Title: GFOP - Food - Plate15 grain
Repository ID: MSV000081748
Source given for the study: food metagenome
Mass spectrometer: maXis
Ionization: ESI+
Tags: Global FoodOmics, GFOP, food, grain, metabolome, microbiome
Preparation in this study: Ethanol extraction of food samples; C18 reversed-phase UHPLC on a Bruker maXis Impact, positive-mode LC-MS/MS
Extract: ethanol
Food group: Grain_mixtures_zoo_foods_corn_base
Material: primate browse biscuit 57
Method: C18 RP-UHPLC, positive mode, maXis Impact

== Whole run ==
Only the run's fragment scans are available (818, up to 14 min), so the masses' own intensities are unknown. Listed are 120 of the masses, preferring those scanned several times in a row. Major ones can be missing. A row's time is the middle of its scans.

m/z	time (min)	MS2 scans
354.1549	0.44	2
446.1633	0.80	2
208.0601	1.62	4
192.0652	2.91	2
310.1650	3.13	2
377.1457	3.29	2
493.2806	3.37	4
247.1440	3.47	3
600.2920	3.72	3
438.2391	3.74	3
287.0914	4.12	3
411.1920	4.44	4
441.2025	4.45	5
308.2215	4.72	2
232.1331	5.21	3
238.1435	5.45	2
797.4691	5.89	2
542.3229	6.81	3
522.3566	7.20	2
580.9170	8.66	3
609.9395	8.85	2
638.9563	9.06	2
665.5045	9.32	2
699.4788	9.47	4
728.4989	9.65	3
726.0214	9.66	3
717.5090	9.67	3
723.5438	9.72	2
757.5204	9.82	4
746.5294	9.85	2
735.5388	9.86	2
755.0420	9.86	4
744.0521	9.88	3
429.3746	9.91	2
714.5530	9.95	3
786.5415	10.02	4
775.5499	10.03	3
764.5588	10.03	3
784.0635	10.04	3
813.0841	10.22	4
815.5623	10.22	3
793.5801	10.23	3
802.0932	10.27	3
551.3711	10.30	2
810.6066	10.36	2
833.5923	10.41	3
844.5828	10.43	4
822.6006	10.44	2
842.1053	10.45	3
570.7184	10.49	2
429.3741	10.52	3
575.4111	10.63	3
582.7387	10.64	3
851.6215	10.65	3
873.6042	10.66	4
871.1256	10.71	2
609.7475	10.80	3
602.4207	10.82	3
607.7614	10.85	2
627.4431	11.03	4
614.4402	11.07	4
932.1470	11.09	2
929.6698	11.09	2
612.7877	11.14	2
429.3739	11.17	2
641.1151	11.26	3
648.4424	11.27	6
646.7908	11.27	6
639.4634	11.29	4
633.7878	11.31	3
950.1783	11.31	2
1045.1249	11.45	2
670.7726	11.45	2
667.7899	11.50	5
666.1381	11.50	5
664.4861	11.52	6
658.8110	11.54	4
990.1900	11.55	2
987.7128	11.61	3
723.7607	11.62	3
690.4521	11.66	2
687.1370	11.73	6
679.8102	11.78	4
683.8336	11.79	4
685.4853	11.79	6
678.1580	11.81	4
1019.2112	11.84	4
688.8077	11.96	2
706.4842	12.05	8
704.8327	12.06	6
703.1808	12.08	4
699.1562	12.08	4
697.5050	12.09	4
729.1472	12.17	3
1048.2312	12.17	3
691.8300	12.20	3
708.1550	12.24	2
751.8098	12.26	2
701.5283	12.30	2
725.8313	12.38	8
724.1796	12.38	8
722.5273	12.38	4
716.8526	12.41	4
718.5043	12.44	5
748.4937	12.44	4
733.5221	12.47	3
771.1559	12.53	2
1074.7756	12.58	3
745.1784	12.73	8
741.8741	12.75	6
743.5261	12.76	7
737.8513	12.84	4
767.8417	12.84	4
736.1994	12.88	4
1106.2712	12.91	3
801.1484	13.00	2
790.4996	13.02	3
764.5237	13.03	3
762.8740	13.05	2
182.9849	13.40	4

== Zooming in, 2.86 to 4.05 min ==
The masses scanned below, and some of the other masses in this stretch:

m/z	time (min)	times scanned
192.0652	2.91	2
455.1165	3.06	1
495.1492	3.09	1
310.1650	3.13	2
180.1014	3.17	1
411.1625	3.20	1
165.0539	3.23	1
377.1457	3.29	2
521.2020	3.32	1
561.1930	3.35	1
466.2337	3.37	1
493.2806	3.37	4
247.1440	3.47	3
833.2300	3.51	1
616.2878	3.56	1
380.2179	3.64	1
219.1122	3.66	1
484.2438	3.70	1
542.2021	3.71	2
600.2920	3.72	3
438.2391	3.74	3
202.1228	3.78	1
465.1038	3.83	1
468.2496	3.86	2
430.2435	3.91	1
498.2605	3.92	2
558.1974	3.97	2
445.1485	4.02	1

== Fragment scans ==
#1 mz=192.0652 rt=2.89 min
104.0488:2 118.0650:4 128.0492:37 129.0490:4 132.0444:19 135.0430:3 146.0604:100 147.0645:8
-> [M+H]+ of (2-oxo-2,3-dihydro-1H-indol-3-yl)acetic acid (C10H9NO3); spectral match. O=C(O)CC1C(O)=Nc2ccccc21 Ambiguous: 2-oxo-1,2,3,4-tetrahydroquinoline-4-carboxylic acid (O=C1CC(C(=O)O)c2ccccc2N1) fits too.
Assigned peaks:
- 146.0604 = C9H8NO+ (CH2O2 lost)
- 132.0444 = C8H6NO+ (C2H4O2 lost)
- 128.0492 = C9H6N+ (CH2O2 + H2O lost)
- 118.0650 = C8H8N+ (C2H2O3 lost)
- 104.0488 = C7H6N+ (C3H4O3 lost)

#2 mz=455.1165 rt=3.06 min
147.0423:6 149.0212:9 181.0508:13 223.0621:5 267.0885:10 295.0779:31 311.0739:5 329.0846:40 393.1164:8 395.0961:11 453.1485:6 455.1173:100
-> [M+Na]+ of C18H24O12; probably Licoagroside B, Cc1occc(=O)c1OC1OC(COC(=O)CC(C)(O)CC(=O)O)C(O)C(O)C1O or a near isomer. Confidence 0.77. Likely class: Saccharolipids.
Assigned peaks:
- 455.1173 = C18H24NaO12+ (precursor)
- 393.1164 = C17H22NaO9+ (CH2O3 lost)
- 295.0779 = C12H16NaO7+ (C6H8O5 lost)
- 149.0212 = C6H6NaO3+
- 147.0423 = C7H8NaO2+

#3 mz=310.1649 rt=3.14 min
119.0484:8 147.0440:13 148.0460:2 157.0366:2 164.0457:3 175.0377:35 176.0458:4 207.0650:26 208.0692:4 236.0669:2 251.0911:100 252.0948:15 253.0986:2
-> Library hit: Sinapine; C16H24NO5; [M]+; COc1cc(C=CC(=O)OCC[N+](C)(C)C)cc(OC)c1O. Belongs to Phenylpropanoids and polyketides > Cinnamic acids and derivatives.
Assigned peaks:
- 251.0911 = C13H15O5+ from *CCOC(=O)C=Cc1cc(OC)c(O)c(OC)c1
- 207.0650 = C11H11O4+ from *C(=O)C=Cc1cc(OC)c(O)c(OC)c1
- 147.0440 = C9H7O2+ coumaroyl acylium
- 119.0484 = C8H7O+ (C8H17NO4 lost)

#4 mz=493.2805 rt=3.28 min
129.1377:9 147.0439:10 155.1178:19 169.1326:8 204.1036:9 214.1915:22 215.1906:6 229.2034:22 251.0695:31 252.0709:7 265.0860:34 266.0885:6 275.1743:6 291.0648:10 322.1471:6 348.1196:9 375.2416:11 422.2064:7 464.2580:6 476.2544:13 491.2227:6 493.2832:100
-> Ion C28H37N4O4+, likely [M+H]+ of C28H36N4O4; structure open. This scan alone may not settle the call. Confidence 0.88.
Candidates for C28H36N4O4 [M+H]+, with the chance of each:
- O=C1CC2NCCCNCCCCN(CCCN1)C(=O)C=Cc1ccc(O)c(c1)Oc1ccc2cc1 (0.15)
- O=C1C2c3cc(ccc3OC2c2ccc(O)cc2)C2CC(O)=NCCCN1CCCCNCCCN2 (0.12)
- O=C1CC2NCCCNCCCCN(CCCN1)C(=O)C1c3c(cccc32)OC1c1ccc(O)cc1 (0.04)
- something else (0.69)
Assigned peaks:
- 493.2832 = C28H37N4O4+ (precursor)
- 476.2544 = C28H34N3O4+ (NH3 lost)
- 422.2064 = C24H28N3O4+ (C4H9N lost)
- 375.2416 = C25H31N2O+ (C3H6N2O3 lost)
- 348.1196 = C19H16N4O3+•
- 291.0648 = C18H11O4+
- 275.1743 = C16H23N2O2+
- 265.0860 = C17H13O3+
- 251.0695 = C16H11O3+
- 214.1915 = C11H24N3O+
- 169.1326 = C9H17N2O+
- 155.1178 = C8H15N2O+
- 147.0439 = C9H7O2+
- 129.1377 = C7H17N2+

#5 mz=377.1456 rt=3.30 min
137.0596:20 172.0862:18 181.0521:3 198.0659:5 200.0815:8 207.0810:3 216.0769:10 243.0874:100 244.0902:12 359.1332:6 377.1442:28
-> [M+H]+ of C17H20N4O6. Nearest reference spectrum Riboflavin, Cc1cc2nc3c(O)nc(=O)nc-3n(CC(O)C(O)C(O)CO)c2cc1C; the fit is partial, so an isomer is as likely. (Organoheterocyclic compounds / Pteridines and derivatives).
Assigned peaks:
- 377.1442 = C17H21N4O6+ (precursor)
- 359.1332 = C17H19N4O5+ (H2O lost)
- 200.0815 = C11H10N3O+ (C6H11NO5 lost)
- 198.0659 = C11H8N3O+ (C6H13NO5 lost)
- 172.0862 = C10H10N3+

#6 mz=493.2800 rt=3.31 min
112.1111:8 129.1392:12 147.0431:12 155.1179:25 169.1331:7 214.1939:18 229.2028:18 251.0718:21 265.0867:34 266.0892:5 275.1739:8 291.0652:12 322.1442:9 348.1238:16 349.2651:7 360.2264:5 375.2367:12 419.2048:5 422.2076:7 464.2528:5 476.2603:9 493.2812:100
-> Ion C28H37N4O4+, likely [M+H]+ of C28H36N4O4; structure open. This scan alone may not settle the call. Confidence 0.86.
Candidates for C28H36N4O4 [M+H]+, with the chance of each:
- O=C1CC2NCCCNCCCCN(CCCN1)C(=O)C=Cc1ccc(O)c(c1)Oc1ccc2cc1 (0.15)
- O=C1C2c3cc(ccc3OC2c2ccc(O)cc2)C2CC(O)=NCCCN1CCCCNCCCN2 (0.12)
- O=C1CC2NCCCNCCCCN(CCCN1)C(=O)C1c3c(cccc32)OC1c1ccc(O)cc1 (0.04)
- something else (0.69)
Assigned peaks:
- 493.2812 = C28H37N4O4+ (precursor)
- 464.2528 = C27H34N3O4+ (CH3N lost)
- 422.2076 = C24H28N3O4+ (C4H9N lost)
- 419.2048 = C24H27N4O3+ (C4H10O lost)
- 375.2367 = C20H31N4O3+ (C8H6O lost)
- 360.2264 = C20H30N3O3+ (C8H7NO lost)
- 349.2651 = C24H33N2+ (C4H4N2O4 lost)
- 348.1238 = C21H18NO4+ (C7H19N3 lost)
- 322.1442 = C20H20NO3+ (C8H17N3O lost)
- 291.0652 = C18H11O4+
- 275.1739 = C16H23N2O2+
- 265.0867 = C17H13O3+
- 229.2028 = C11H25N4O+
- 169.1331 = C9H17N2O+
- 155.1179 = C8H15N2O+
- 147.0431 = C9H7O2+
- 129.1392 = C7H17N2+
- 112.1111 = C7H14N+

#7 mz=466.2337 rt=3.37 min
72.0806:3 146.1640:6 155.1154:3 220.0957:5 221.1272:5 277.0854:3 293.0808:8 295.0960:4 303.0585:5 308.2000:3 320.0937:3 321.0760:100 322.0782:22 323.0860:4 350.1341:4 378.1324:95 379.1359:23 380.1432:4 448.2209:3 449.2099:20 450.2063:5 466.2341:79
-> Ion C26H32N3O5+, likely [M+H]+ of C26H31N3O5; structure open. Confidence 0.95.
Candidates for C26H31N3O5 [M+H]+, with the chance of each:
- COc1cc2ccc1Oc1cc(ccc1O)C=CC(=O)NCCCCNCCCNC(=O)C=C2 (0.18)
- COc1cc2ccc1C=CC(=O)NCCCCNCCCNC(=O)C=Cc1ccc(O)c(c1)O2 (0.16)
- something else (0.66)
Assigned peaks:
- 466.2341 = C26H32N3O5+ (precursor)
- 378.1324 = C22H20NO5+ (C4H12N2 lost)
- 321.0760 = C19H13O5+ (C7H19N3 lost)
- 295.0960 = C18H15O4+ (C8H17N3O lost)
- 293.0808 = C18H13O4+ (C8H19N3O lost)
- 221.1272 = C12H17N2O2+
- 220.0957 = C12H14NO3+
- 146.1640 = C7H20N3+

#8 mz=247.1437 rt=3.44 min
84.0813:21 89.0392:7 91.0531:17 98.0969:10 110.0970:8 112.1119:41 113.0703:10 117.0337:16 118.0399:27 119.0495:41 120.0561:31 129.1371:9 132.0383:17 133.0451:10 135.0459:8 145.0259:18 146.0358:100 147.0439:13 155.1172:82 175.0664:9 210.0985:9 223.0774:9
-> Tentative formulas, best first: C14H19N2O2+, score 0.73. If C14H19N2O2+: fragment formulas: 155.1172 C8H15N2O+, 147.0439 C9H7O2+, 119.0495 C8H7O+, 117.0337 C8H5O+, 113.0703 C5H9N2O+, 112.1119 C7H14N+, 110.0970 C7H12N+, 98.0969 C6H12N+, 91.0531 C7H7+, 89.0392 C7H5+, 84.0813 C5H10N+. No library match.

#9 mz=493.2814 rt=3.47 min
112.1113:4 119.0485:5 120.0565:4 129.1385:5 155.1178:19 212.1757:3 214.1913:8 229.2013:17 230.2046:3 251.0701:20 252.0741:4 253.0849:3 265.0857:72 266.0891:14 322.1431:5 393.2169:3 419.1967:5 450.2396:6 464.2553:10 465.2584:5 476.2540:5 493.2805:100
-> [M+H]+ of C28H36N4O4; a weak lead is O=C1C2c3cc(ccc3OC2c2ccc(O)cc2)C2CC(O)=NCCCN1CCCCNCCCN2 or something close to it. Confidence 0.51.
Candidates for C28H36N4O4 [M+H]+, with the chance of each:
- O=C1C2c3cc(ccc3OC2c2ccc(O)cc2)C2CC(O)=NCCCN1CCCCNCCCN2 (0.35)
- O=C1CC2NCCCNCCCCN(CCCN1)C(=O)C=Cc1ccc(O)c(c1)Oc1ccc2cc1 (0.12)
- O=C1CC2NCCCNCCCCN(CCCN1)C(=O)C1c3c(cccc32)OC1c1ccc(O)cc1 (0.11)
- O=C1CC2NCCCCNCCCN(CCCN1)C(=O)C1c3cc2ccc3OC1c1ccc(O)cc1 (0.06)
- something else (0.36)
Assigned peaks:
- 493.2805 = C28H37N4O4+ (precursor)
- 476.2540 = C28H34N3O4+ (NH3 lost)
- 464.2553 = C27H34N3O4+ (CH3N lost)
- 450.2396 = C26H32N3O4+ (C2H5N lost)
- 419.1967 = C25H27N2O4+ (C3H10N2 lost)
- 393.2169 = C24H29N2O3+ (C4H8N2O lost)
- 322.1431 = C20H20NO3+ (C8H17N3O lost)
- 265.0857 = C17H13O3+
- 253.0849 = C16H13O3+
- 251.0701 = C16H11O3+
- 229.2013 = C11H25N4O+
- 214.1913 = C11H24N3O+
- 212.1757 = C11H22N3O+
- 155.1178 = C8H15N2O+
- 129.1385 = C7H17N2+
- 119.0485 = C8H7O+
- 112.1113 = C7H14N+

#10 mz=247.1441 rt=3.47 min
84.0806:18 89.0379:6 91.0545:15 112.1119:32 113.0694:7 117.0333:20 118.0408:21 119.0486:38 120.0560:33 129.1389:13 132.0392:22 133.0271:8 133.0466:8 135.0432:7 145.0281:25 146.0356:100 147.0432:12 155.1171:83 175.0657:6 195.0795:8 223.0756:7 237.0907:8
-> Tentative formulas, best first: C14H19N2O2+, score 0.74. If C14H19N2O2+: fragment formulas: 155.1171 C8H15N2O+, 147.0432 C9H7O2+, 145.0281 C9H5O2+, 135.0432 C8H7O2+, 133.0271 C8H5O2+, 119.0486 C8H7O+, 117.0333 C8H5O+, 112.1119 C7H14N+, 91.0545 C7H7+, 89.0379 C7H5+, 84.0806 C5H10N+. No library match.

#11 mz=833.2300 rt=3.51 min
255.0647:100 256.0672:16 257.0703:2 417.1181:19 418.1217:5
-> The ion is C42H41O18+. Confidence 0.96.
Assigned peaks:
- 417.1181 = C21H21O9+
- 255.0647 = C15H11O4+

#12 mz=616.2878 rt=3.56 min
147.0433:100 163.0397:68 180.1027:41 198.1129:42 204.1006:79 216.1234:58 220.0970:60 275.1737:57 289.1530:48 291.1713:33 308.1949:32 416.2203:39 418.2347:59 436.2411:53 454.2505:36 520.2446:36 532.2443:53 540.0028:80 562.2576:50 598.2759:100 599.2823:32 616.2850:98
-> Neutral losses: H2O to 598.2759, 3 H2O to 562.2576. No formula scored well. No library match.

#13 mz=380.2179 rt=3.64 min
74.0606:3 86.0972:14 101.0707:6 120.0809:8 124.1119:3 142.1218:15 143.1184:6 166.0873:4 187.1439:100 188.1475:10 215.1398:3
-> Ion C19H30N3O5+, likely [M+H]+ of C19H29N3O5; structure open. Confidence 0.99. Likely class: Polypeptides.
Candidates for C19H29N3O5 [M+H]+, with the chance of each:
- Thr-Ile-Phe, CCC(C)C(NC(=O)C(N)C(C)O)C(=O)NC(Cc1ccccc1)C(=O)O (0.44)
- Thr-Leu-Phe, CC(C)CC(NC(=O)C(N)C(C)O)C(=O)NC(Cc1ccccc1)C(=O)O (0.07)
- something else (0.49)
Assigned peaks:
- 187.1439 = C9H19N2O2+ (C10H11NO3 lost)
- 143.1184 = C7H15N2O+
- 142.1218 = C8H16NO+
- 120.0809 = C8H10N+
- 101.0707 = C4H9N2O+
- 86.0972 = C5H12N+

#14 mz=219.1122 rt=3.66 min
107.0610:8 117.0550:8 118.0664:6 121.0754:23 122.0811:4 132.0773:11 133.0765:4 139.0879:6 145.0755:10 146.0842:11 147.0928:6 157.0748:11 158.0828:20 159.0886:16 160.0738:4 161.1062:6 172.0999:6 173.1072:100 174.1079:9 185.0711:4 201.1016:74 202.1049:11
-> Ion C12H15N2O2+, likely [M+H]+ of C12H14N2O2; structure open. Confidence 0.99.
Candidates for C12H14N2O2 [M+H]+, with the chance of each:
- [5-[(3,6-dimethylpyrazin-2-yl)methyl]furan-2-yl]methanol, Cc1cnc(C)c(Cc2ccc(CO)o2)n1 (0.06)
- [5-[(3,5-dimethylpyrazin-2-yl)methyl]furan-2-yl]methanol, Cc1cnc(Cc2ccc(CO)o2)c(C)n1 (0.05)
- something else (0.89)
Assigned peaks:
- 201.1016 = C12H13N2O+ (H2O lost)
- 173.1072 = C11H13N2+ (CH2O2 lost)
- 161.1062 = C10H13N2+ (C2H2O2 lost)
- 158.0828 = C10H10N2+•
- 157.0748 = C10H9N2+ (C2H6O2 lost)
- 146.0842 = C9H10N2+•
- 145.0755 = C9H9N2+ (C3H6O2 lost)
- 133.0765 = C8H9N2+ (C4H6O2 lost)
- 121.0754 = C7H9N2+ (C5H6O2 lost)
- 107.0610 = C6H7N2+ (C6H8O2 lost)

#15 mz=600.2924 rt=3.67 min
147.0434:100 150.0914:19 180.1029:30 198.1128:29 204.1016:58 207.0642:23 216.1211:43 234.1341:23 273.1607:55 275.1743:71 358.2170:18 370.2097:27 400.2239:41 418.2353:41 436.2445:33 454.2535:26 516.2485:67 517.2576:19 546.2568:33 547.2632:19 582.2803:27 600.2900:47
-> Ion C31H42N3O9+, likely [M+H]+ of C31H41N3O9; structure open. Confidence 0.92.
Candidates for C31H41N3O9 [M+H]+, with the chance of each:
- O=C(C=Cc1ccc(O)cc1)NCCCN(CCCCNCC(=O)C(O)C(O)C(O)CO)C(=O)C=Cc1ccc(O)cc1 (in silico) (0.14)
- something else (0.86)
Assigned peaks:
- 600.2900 = C31H42N3O9+ (precursor)
- 582.2803 = C31H40N3O8+ (H2O lost)
- 547.2632 = C28H39N2O9+ (C3H3N lost)
- 546.2568 = C31H36N3O6+ (3 H2O lost)
- 517.2576 = C30H35N3O5+•
- 516.2485 = C30H34N3O5+
- 454.2535 = C22H36N3O7+ (C9H6O2 lost)
- 275.1743 = C16H23N2O2+
- 273.1607 = C16H21N2O2+
- 234.1341 = C10H20NO5+
- 216.1211 = C10H18NO4+
- 207.0642 = C11H11O4+
- 204.1016 = C12H14NO2+
- 198.1128 = C10H16NO3+
- 180.1029 = C10H14NO2+
- 150.0914 = C9H12NO+
- 147.0434 = C9H7O2+

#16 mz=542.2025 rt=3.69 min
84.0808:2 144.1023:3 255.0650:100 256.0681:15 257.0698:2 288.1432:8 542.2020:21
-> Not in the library, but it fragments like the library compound (COc1ccc(-c2coc3cc(OC4OC(COC(=O)CC5CCNCC5)C(O)C(O)C4O)c(OC)cc3c2=O)cc1) offset by -44.0262 = -C2H4O. Formula C28H31NO10, [M+H]+.
Assigned peaks:
- 542.2020 = C28H32NO10+ (precursor)
- 288.1432 = C13H22NO6+
- 255.0650 = C15H11O4+
- 144.1023 = C7H14NO2+
- 84.0808 = C5H10N+

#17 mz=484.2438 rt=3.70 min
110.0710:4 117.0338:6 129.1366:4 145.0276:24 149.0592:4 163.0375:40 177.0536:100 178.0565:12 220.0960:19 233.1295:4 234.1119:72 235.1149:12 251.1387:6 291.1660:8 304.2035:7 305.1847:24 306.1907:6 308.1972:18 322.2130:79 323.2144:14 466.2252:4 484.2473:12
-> The ion is C26H34N3O6+. Confidence 1.00.
Assigned peaks:
- 484.2473 = C26H34N3O6+ (precursor)
- 322.2130 = C17H28N3O3+ (C9H6O3 lost)
- 308.1972 = C16H26N3O3+ (C10H8O3 lost)
- 305.1847 = C17H25N2O3+ (C9H9NO3 lost)
- 251.1387 = C13H19N2O3+
- 234.1119 = C13H16NO3+
- 233.1295 = C13H17N2O2+
- 220.0960 = C12H14NO3+
- 177.0536 = C10H9O3+
- 149.0592 = C9H9O2+
- 145.0276 = C9H5O2+
- 117.0338 = C8H5O+

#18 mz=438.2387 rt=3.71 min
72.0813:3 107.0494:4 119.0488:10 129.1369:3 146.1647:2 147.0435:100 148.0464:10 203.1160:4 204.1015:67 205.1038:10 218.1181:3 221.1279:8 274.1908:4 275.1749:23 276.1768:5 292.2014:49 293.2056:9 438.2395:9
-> Neutral formula C25H31N3O4 ([M+H]+); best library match Dicoumaroyl Spermidine, SMILES O=C(C=Cc1ccc(O)cc1)NCCCCNCCCNC(=O)C=Cc1ccc(O)cc1. Belongs to Benzenoids > Benzene and substituted derivatives.
Assigned peaks:
- 438.2395 = C25H32N3O4+ (precursor)
- 292.2014 = C16H26N3O2+ (C9H6O2 lost)
- 275.1749 = C16H23N2O2+ (C9H9NO2 lost)
- 274.1908 = C16H24N3O+ (C9H8O3 lost)
- 221.1279 = C12H17N2O2+ from *NCCCNC(=O)C=Cc1ccc(O)cc1
- 204.1015 = C12H14NO2+ from *CCCNC(=O)C=Cc1ccc(O)cc1
- 147.0435 = C9H7O2+ coumaroyl acylium
- 146.1647 = C7H20N3+
- 119.0488 = C8H7O+ from *C=Cc1ccc(O)cc1
- 72.0813 = C4H10N+

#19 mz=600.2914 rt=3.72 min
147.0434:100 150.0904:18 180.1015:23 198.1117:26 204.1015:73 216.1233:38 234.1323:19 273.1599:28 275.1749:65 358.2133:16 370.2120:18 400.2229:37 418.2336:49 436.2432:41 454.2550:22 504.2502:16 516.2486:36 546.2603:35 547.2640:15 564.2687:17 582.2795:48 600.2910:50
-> Ion C31H42N3O9+, likely [M+H]+ of C31H41N3O9; structure open. Confidence 0.92.
Candidates for C31H41N3O9 [M+H]+, with the chance of each:
- O=C(C=Cc1ccc(O)cc1)NCCCN(CCCCNCC(=O)C(O)C(O)C(O)CO)C(=O)C=Cc1ccc(O)cc1 (in silico) (0.14)
- something else (0.86)
Assigned peaks:
- 600.2910 = C31H42N3O9+ (precursor)
- 582.2795 = C31H40N3O8+ (H2O lost)
- 564.2687 = C31H38N3O7+ (2 H2O lost)
- 546.2603 = C31H36N3O6+ (3 H2O lost)
- 516.2486 = C30H34N3O5+
- 504.2502 = C29H34N3O5+
- 436.2432 = C22H34N3O6+ (C9H8O3 lost)
- 418.2336 = C22H32N3O5+ (C9H10O4 lost)
- 400.2229 = C22H30N3O4+
- 370.2120 = C21H28N3O3+
- 275.1749 = C16H23N2O2+
- 273.1599 = C16H21N2O2+
- 234.1323 = C10H20NO5+
- 216.1233 = C10H18NO4+
- 204.1015 = C12H14NO2+
- 198.1117 = C10H16NO3+
- 180.1015 = C10H14NO2+
- 150.0904 = C9H12NO+
- 147.0434 = C9H7O2+

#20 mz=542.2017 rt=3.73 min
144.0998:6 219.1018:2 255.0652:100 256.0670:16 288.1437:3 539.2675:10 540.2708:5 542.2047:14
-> The ion is C28H32NO10+. Confidence 0.99. Likely class: Isoflavonoids.
Assigned peaks:
- 542.2047 = C28H32NO10+ (precursor)
- 255.0652 = C15H11O4+

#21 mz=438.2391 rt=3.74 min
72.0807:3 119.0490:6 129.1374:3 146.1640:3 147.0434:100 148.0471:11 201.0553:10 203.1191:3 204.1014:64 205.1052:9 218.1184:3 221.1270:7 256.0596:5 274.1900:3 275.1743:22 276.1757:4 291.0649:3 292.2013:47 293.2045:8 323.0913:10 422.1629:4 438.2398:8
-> Tentative: Dicoumaroyl Spermidine (C25H31N3O4, [M+H]+), O=C(C=Cc1ccc(O)cc1)NCCCCNCCCNC(=O)C=Cc1ccc(O)cc1, or a close isomer. (Benzenoids / Benzene and substituted derivatives).
Assigned peaks:
- 438.2398 = C25H32N3O4+ (precursor)
- 292.2013 = C16H26N3O2+ (C9H6O2 lost)
- 275.1743 = C16H23N2O2+ (C9H9NO2 lost)
- 274.1900 = C16H24N3O+ (C9H8O3 lost)
- 221.1270 = C12H17N2O2+
- 204.1014 = C12H14NO2+
- 147.0434 = C9H7O2+
- 146.1640 = C7H20N3+
- 129.1374 = C7H17N2+
- 119.0490 = C8H7O+
- 72.0807 = C4H10N+

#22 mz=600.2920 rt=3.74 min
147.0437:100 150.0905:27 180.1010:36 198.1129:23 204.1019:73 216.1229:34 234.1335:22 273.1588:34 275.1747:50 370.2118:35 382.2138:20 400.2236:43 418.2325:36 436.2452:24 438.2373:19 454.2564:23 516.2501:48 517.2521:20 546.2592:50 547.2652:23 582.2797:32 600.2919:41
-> Ion C31H42N3O9+, likely [M+H]+ of C31H41N3O9; structure open. Confidence 0.93.
Candidates for C31H41N3O9 [M+H]+, with the chance of each:
- O=C(C=Cc1ccc(O)cc1)NCCCN(CCCCNCC(=O)C(O)C(O)C(O)CO)C(=O)C=Cc1ccc(O)cc1 (in silico) (0.14)
- something else (0.86)
Assigned peaks:
- 600.2919 = C31H42N3O9+ (precursor)
- 582.2797 = C31H40N3O8+ (H2O lost)
- 546.2592 = C31H36N3O6+ (3 H2O lost)
- 516.2501 = C30H34N3O5+
- 438.2373 = C25H32N3O4+ (C6H10O5 lost)
- 418.2325 = C22H32N3O5+ (C9H10O4 lost)
- 382.2138 = C22H28N3O3+
- 370.2118 = C21H28N3O3+
- 275.1747 = C16H23N2O2+
- 273.1588 = C16H21N2O2+
- 234.1335 = C10H20NO5+
- 216.1229 = C10H18NO4+
- 204.1019 = C12H14NO2+
- 198.1129 = C10H16NO3+
- 180.1010 = C10H14NO2+
- 150.0905 = C9H12NO+
- 147.0437 = C9H7O2+

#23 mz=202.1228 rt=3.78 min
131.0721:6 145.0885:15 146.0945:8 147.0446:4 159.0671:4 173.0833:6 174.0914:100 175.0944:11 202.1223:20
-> Ion C13H16NO+, likely [M+H]+ of C13H15NO; structure open. Confidence 0.92. Likely class: Quinolines and derivatives.
Candidates for C13H15NO [M+H]+, with the chance of each:
- 6-ethoxy-2,4-dimethylquinoline, CCOc1ccc2nc(C)cc(C)c2c1 (0.53)
- something else (0.47)
Assigned peaks:
- 202.1223 = C13H16NO+ (precursor)
- 174.0914 = C11H12NO+ (C2H4 lost)
- 145.0885 = C10H11N+•

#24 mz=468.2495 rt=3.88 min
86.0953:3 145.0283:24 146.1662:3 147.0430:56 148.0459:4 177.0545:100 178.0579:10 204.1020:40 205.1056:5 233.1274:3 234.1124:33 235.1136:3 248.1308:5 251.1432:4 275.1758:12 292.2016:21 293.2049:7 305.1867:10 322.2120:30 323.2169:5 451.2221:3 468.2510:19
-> [M+H]+ of C26H33N3O5; a weak lead is COc1cc(C=CC(=O)NCCCCN(CCCN)C(=O)C=Cc2ccc(O)cc2)ccc1O or something close to it. Confidence 0.53. Likely class: Cinnamic acids and derivatives.
Candidates for C26H33N3O5 [M+H]+, with the chance of each:
- COc1cc(C=CC(=O)NCCCCN(CCCN)C(=O)C=Cc2ccc(O)cc2)ccc1O (0.12)
- COc1cc(C=CC(=O)NCCCCNCCCNC(=O)C=Cc2ccc(O)cc2)ccc1O (0.11)
- COc1cc(C=CC(=O)N(CCCCN)CCCNC(=O)C=Cc2ccc(O)cc2)ccc1O (0.10)
- COc1cc(C=CC(=O)NCCCNCCCCNC(=O)C=Cc2ccc(O)cc2)ccc1O (0.05)
- something else (0.62)
Assigned peaks:
- 468.2510 = C26H34N3O5+ (precursor)
- 322.2120 = C17H28N3O3+ (C9H6O2 lost)
- 305.1867 = C17H25N2O3+ (C9H9NO2 lost)
- 292.2016 = C16H26N3O2+ (C10H8O3 lost)
- 275.1758 = C16H23N2O2+ (C10H11NO3 lost)
- 234.1124 = C13H16NO3+
- 204.1020 = C12H14NO2+
- 177.0545 = C10H9O3+
- 147.0430 = C9H7O2+
- 145.0283 = C9H5O2+

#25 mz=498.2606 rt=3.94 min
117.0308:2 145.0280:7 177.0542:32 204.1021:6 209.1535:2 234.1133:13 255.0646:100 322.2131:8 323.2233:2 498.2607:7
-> Ion C27H36N3O6+, likely [M+H]+ of C27H35N3O6; structure open. Confidence 0.97.
Candidates for C27H35N3O6 [M+H]+, with the chance of each:
- Di-feruloyl-spermidine, COc1cc(C=CC(=O)NCCCCNCCCNC(=O)C=Cc2ccc(O)c(OC)c2)ccc1O (0.18)
- COc1cc(C=CC(=O)NCCCN(CCCCN)C(=O)C=Cc2ccc(O)c(OC)c2)ccc1O (0.12)
- COc1cc(C=CC(=O)NCCCCN(CCCN)C(=O)C=Cc2ccc(O)c(OC)c2)ccc1O (0.05)
- something else (0.65)
Assigned peaks:
- 498.2607 = C27H36N3O6+ (precursor)
- 322.2131 = C17H28N3O3+ (C10H8O3 lost)
- 255.0646 = C15H11O4+
- 234.1133 = C13H16NO3+
- 204.1021 = C12H14NO2+
- 177.0542 = C10H9O3+
- 145.0280 = C9H5O2+

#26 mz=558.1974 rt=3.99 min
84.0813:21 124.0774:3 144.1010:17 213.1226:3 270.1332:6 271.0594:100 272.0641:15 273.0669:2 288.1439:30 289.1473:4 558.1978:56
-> Level 3: related to the [M+H]+ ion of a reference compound, COc1ccc(-c2coc3cc(OC4OC(COC(=O)CC5CCNCC5)C(O)C(O)C4O)c(OC)cc3c2=O)cc1, with -C2H4 (-28.0313 Da). Ion C28H32NO11+, neutral C28H31NO11. The scaffold is a hypothesis.
Assigned peaks:
- 558.1978 = C28H32NO11+ (precursor)
- 288.1439 = C13H22NO6+
- 271.0594 = C15H11O5+
- 144.1010 = C7H14NO2+
- 84.0813 = C5H10N+

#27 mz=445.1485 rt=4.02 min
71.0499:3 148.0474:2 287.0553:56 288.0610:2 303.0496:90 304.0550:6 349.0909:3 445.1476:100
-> Tentative composition C23H25O9+. Confidence 0.58. Likely class: Flavonoids.
Assigned peaks:
- 445.1476 = C23H25O9+ (precursor)
- 303.0496 = C15H11O7+ (C8H14O2 lost)
- 287.0553 = C15H11O6+ (C8H14O3 lost)

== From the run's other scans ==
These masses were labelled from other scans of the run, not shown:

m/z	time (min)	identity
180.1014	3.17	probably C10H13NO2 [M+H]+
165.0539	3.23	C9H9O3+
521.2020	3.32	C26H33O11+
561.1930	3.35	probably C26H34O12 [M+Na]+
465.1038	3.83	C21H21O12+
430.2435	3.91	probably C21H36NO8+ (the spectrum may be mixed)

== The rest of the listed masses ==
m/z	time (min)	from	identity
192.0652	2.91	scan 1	putatively (2-oxo-2,3-dihydro-1H-indol-3-yl)acetic acid or an isomer, C10H9NO3 [M+H]+
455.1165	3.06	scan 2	likely Licoagroside B or an isomer, C18H24O12 [M+Na]+
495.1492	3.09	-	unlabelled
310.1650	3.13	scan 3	putatively Sinapine, C16H24NO5 [M]+
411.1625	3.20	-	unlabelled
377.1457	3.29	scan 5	tentatively Riboflavin or an isomer, C17H20N4O6 [M+H]+
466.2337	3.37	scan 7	probably C26H31N3O5 [M+H]+
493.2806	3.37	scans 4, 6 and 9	tentatively O=C1C2c3cc(ccc3OC2c2ccc(O)cc2)C2CC(O)=NCCCN1CCCCNCCCN2 or an isomer, C28H36N4O4 [M+H]+
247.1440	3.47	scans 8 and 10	unlabelled
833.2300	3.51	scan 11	C42H41O18+
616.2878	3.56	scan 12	unlabelled
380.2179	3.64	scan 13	probably C19H29N3O5 [M+H]+
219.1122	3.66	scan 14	probably C12H14N2O2 [M+H]+
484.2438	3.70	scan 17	C26H34N3O6+
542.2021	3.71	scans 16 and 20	probably C28H31NO10 [M+H]+
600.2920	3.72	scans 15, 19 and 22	probably C31H41N3O9 [M+H]+
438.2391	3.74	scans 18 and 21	putatively Dicoumaroyl Spermidine, C25H31N3O4 [M+H]+
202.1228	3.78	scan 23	probably C13H15NO [M+H]+
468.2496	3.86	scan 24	tentatively COc1cc(C=CC(=O)NCCCCN(CCCN)C(=O)C=Cc2ccc(O)cc2)ccc1O or an isomer, C26H33N3O5 [M+H]+
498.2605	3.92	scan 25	probably C27H35N3O6 [M+H]+
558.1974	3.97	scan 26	probably C28H31NO11 [M+H]+
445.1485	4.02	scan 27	tentatively C23H25O9+